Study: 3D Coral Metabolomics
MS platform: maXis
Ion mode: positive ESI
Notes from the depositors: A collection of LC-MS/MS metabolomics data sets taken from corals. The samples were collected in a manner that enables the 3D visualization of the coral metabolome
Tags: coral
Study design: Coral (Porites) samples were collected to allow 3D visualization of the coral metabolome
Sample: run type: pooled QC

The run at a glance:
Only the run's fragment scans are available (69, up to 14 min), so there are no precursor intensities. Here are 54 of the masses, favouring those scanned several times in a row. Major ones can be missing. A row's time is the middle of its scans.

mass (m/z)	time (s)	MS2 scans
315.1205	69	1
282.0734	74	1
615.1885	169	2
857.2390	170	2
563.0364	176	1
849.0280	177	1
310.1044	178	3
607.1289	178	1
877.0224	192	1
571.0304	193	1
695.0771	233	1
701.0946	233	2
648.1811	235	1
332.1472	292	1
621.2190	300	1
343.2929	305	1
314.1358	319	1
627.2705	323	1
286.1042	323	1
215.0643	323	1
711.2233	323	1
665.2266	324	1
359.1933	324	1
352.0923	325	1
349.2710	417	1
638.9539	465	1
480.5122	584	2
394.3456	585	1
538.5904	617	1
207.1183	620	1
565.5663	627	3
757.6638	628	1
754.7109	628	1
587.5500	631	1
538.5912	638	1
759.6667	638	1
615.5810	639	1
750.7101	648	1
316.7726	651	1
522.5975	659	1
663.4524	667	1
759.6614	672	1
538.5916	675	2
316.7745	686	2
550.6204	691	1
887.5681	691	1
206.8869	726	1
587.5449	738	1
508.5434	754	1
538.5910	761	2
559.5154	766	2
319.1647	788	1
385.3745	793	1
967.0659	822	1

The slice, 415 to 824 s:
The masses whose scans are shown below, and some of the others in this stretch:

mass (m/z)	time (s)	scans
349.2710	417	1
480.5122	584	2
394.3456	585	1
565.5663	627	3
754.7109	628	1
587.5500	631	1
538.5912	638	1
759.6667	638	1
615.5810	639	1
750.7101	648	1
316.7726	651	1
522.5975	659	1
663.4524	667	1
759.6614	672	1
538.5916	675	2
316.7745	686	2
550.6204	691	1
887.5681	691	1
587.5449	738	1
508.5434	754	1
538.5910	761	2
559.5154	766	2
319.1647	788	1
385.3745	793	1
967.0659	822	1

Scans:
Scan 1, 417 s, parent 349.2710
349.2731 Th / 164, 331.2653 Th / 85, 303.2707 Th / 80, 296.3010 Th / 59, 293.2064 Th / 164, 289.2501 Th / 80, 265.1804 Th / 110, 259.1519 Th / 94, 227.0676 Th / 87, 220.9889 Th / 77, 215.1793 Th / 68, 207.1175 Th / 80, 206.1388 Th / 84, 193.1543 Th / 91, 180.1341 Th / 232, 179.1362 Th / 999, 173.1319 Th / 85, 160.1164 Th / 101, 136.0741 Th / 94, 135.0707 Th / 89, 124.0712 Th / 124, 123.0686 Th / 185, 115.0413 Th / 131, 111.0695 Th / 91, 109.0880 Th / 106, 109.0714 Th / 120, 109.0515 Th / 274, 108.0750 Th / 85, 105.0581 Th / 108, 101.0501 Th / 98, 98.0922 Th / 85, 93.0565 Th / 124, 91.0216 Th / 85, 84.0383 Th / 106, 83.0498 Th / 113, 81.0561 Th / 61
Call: Tentative composition C22H37O3+. A better scan would help confirm this. Much of the strong signal is not assigned to this ion.

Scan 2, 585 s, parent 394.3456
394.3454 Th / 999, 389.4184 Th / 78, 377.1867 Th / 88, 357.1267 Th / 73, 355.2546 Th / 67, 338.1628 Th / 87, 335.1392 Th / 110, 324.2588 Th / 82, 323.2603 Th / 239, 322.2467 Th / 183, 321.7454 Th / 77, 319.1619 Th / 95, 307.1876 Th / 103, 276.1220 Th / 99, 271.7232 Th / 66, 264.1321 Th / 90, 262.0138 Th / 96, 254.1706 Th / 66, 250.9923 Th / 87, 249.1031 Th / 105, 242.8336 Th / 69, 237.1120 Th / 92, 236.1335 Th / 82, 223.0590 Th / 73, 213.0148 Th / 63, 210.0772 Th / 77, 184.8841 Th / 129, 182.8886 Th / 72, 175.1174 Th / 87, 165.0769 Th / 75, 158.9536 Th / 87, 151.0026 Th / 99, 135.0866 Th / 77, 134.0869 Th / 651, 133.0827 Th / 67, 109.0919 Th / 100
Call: Tentative composition C28H44N+. A better scan would help confirm this. Much of the strong signal is not assigned to this ion.

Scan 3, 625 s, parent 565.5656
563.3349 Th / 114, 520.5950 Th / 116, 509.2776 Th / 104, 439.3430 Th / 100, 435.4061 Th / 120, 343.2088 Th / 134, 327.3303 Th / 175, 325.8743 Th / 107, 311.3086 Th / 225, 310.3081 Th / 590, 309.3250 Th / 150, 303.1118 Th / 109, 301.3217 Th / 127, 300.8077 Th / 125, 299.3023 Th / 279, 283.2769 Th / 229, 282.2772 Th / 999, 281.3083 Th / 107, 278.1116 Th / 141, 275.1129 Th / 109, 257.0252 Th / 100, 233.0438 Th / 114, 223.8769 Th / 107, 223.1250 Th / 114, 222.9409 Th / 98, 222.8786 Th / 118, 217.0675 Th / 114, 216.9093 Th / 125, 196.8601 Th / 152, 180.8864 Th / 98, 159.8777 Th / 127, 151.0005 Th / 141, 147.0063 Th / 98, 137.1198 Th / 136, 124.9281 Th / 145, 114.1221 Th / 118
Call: Tentative composition C36H73N2O2+.

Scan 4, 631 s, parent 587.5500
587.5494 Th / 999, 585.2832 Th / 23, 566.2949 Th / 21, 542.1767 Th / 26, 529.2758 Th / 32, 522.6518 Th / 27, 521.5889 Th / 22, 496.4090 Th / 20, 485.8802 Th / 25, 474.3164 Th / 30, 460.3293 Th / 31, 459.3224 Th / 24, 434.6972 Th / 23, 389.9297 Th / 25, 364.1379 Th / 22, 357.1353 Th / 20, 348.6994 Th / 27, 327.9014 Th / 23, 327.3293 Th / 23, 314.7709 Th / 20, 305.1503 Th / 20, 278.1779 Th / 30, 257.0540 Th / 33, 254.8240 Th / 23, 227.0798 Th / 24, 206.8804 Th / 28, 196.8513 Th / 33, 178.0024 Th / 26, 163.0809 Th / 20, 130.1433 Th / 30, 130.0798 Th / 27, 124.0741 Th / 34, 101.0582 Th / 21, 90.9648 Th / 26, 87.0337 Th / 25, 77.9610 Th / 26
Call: Tentative composition C36H72N2NaO2+. Another ion of the same compound would help confirm this.

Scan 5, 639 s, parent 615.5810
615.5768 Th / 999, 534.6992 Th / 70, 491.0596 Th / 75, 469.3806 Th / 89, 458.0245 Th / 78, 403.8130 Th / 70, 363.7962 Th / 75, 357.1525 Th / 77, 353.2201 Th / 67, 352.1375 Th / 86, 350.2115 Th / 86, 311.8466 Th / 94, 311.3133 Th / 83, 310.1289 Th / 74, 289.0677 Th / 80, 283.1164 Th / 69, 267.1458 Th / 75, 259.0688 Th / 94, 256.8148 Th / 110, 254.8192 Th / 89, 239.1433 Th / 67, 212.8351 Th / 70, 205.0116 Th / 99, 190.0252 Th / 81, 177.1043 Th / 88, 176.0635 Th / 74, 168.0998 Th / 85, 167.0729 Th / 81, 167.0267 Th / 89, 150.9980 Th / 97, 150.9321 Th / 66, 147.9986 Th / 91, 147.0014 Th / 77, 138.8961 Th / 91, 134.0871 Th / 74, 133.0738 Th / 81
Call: Tentative composition C38H76N2NaO2+. Another ion of the same compound would help confirm this.

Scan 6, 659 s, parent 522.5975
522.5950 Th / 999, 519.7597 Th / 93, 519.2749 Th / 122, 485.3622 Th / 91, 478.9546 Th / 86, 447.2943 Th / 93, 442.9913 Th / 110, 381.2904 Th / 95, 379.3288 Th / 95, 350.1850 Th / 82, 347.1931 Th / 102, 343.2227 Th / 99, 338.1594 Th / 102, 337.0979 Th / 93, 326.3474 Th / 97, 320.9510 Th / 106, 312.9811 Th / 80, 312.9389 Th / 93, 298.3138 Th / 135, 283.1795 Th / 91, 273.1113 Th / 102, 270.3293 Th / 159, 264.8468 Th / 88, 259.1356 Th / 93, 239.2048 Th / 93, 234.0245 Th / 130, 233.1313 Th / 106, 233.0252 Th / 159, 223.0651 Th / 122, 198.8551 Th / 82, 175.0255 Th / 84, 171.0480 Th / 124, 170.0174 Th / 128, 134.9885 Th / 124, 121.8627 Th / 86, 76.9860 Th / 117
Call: Tentative composition C36H76N+. Much of the strong signal is not assigned to this ion.

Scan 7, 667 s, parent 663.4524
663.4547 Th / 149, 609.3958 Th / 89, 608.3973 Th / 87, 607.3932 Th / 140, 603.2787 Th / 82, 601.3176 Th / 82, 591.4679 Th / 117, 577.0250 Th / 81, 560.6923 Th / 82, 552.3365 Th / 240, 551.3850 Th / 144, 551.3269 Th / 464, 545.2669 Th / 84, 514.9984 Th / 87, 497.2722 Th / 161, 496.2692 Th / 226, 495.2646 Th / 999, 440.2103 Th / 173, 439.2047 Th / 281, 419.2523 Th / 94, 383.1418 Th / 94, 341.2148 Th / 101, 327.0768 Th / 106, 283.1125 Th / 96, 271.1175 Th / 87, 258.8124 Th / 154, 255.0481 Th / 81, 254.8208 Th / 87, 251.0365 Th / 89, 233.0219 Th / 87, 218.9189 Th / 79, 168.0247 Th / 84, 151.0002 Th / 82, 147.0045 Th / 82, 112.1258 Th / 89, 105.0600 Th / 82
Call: Tentatively Tris(2,4-di-tert-butylphenyl)phosphate, CC(C)(C)c1ccc(OP(=O)(Oc2ccc(C(C)(C)C)cc2C(C)(C)C)Oc2ccc(C(C)(C)C)cc2C(C)(C)C)c(C(C)(C)C)c1 (C42H63O4P, [M+H]+).
Structure candidates for C42H63O4P [M+H]+, most likely first:
  Tris(2,4-di-tert-butylphenyl)phosphate, CC(C)(C)c1ccc(OP(=O)(Oc2ccc(C(C)(C)C)cc2C(C)(C)C)Oc2ccc(C(C)(C)C)cc2C(C)(C)C)c(C(C)(C)C)c1, p=52%
  tris(2,5-ditert-butylphenyl) phosphate, CC(C)(C)c1ccc(C(C)(C)C)c(OP(=O)(Oc2cc(C(C)(C)C)ccc2C(C)(C)C)Oc2cc(C(C)(C)C)ccc2C(C)(C)C)c1, p=3%
  other, p=45%
Annotated peaks:
  283.1125: C21H15O+
  327.0768: C18H16O4P+
  383.1418: C22H24O4P+
  439.2047: C26H32O4P+
  495.2646: C30H40O4P+
  551.3269: C34H48O4P+
  607.3932: C38H56O4P+ (C4H8 lost)
  663.4547: C42H64O4P+ (precursor)

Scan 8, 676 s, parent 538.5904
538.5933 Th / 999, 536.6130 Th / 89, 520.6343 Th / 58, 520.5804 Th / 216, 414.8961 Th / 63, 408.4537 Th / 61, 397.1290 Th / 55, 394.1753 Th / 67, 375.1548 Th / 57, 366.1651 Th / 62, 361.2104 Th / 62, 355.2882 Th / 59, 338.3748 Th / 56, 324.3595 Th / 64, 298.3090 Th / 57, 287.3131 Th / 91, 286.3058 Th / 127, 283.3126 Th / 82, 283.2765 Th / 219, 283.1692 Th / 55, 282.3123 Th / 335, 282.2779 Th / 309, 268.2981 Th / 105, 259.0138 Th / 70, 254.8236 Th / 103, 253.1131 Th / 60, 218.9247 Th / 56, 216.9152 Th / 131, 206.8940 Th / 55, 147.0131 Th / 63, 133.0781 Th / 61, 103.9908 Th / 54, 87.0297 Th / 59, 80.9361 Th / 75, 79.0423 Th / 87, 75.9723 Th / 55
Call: Tentative composition C36H76NO+.

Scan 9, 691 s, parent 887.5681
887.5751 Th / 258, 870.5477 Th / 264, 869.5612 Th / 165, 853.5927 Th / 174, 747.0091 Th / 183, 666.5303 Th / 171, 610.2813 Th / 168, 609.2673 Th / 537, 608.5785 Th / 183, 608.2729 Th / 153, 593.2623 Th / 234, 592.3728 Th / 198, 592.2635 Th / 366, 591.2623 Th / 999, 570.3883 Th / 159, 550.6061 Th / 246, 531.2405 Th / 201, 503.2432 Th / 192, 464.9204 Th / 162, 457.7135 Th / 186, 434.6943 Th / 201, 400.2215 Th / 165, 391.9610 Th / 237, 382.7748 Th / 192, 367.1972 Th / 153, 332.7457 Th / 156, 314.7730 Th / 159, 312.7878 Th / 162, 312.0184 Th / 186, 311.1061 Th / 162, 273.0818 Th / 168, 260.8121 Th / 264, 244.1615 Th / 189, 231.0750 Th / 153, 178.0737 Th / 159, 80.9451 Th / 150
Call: Tentative composition C55H75N4O6+.
Structure candidates for C55H74N4O6 [M+H]+, most likely first:
  Bacteriochlorophyll B, CC=C1c2cc3[nH]c4c(c3C)C(=O)C(C(=O)OC)c4c3nc(cc4[nH]c(cc(n2)C1C)c(C(C)=O)c4C)C(C)C3CCC(=O)OCC=C(C)CCCC(C)CCCC(C)CCCC(C)C, p=15%
  other, p=85%
Annotated peaks:
  231.0750: C12H11N2O3+
  273.0818: C9H13N4O6+
  311.1061: C22H15O2+
  367.1972: C17H27N4O5+
  400.2215: C22H30N3O4+
  531.2405: C33H31N4O3+
  591.2623: C35H35N4O5+
  593.2623: C36H37N2O6+
  608.2729: C36H38N3O6+
  609.2673: C35H37N4O6+
  869.5612: C55H73N4O5+ (H2O lost)
  870.5477: C55H72N3O6+ (NH3 lost)
  887.5751: C55H75N4O6+ (precursor)

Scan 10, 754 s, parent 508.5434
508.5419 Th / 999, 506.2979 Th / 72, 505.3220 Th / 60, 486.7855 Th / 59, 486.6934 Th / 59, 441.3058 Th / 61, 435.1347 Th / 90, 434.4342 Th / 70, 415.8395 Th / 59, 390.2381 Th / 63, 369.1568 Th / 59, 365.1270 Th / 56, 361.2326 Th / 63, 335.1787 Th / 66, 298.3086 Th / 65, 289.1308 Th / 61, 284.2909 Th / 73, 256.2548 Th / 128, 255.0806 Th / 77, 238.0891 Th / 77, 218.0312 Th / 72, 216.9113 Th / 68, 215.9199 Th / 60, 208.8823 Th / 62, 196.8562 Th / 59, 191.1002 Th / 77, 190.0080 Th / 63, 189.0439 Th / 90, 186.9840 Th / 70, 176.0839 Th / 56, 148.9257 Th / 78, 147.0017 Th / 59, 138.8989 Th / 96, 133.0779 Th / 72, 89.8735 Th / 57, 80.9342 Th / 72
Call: Tentative composition C34H70NO+. A better scan would help confirm this.

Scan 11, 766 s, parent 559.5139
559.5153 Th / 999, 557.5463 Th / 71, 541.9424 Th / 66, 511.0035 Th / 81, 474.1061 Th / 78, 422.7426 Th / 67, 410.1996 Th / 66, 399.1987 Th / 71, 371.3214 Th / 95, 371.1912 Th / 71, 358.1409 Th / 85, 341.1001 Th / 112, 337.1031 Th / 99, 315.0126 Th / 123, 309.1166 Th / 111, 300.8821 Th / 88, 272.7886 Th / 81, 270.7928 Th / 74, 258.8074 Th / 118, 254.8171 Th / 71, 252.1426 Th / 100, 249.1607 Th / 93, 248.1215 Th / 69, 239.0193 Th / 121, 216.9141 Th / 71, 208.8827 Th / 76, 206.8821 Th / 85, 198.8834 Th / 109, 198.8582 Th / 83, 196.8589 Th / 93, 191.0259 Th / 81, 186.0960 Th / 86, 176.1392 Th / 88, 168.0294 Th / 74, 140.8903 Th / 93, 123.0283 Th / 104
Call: Tentative composition C34H68N2NaO2+. Another ion of the same compound would help confirm this.

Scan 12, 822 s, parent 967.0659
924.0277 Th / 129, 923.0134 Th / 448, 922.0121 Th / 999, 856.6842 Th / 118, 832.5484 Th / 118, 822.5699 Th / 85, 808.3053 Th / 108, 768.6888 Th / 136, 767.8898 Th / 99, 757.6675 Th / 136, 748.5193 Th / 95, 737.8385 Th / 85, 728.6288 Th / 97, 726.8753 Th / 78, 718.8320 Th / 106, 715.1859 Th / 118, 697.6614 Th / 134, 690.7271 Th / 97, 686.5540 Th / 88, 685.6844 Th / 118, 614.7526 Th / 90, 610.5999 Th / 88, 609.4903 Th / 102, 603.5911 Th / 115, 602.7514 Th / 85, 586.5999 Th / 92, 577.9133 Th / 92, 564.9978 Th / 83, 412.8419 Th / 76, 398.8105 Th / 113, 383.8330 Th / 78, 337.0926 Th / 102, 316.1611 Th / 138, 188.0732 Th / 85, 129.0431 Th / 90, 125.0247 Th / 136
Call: Mass differences fit C2H7N to 922.0121.

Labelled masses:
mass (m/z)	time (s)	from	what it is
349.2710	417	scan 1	tentatively C22H37O3+ (the spectrum may be mixed)
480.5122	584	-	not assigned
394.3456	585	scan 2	tentatively C28H44N+ (the spectrum may be mixed)
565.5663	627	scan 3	tentatively C36H73N2O2+
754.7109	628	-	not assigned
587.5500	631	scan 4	tentatively C36H72N2NaO2+
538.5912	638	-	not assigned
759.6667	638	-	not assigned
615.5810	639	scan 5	tentatively C38H76N2NaO2+
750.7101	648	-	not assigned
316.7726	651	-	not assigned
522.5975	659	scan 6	tentatively C36H76N+ (the spectrum may be mixed)
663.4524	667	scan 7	tentatively Tris(2,4-di-tert-butylphenyl)phosphate, C42H63O4P [M+H]+, usually a lab contaminant
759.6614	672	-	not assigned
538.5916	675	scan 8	tentatively C36H76NO+
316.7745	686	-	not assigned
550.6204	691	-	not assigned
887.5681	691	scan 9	tentatively C55H75N4O6+
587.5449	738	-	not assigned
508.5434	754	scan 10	tentatively C34H70NO+
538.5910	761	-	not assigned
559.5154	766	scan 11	tentatively C34H68N2NaO2+
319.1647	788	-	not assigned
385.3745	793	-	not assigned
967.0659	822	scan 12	not assigned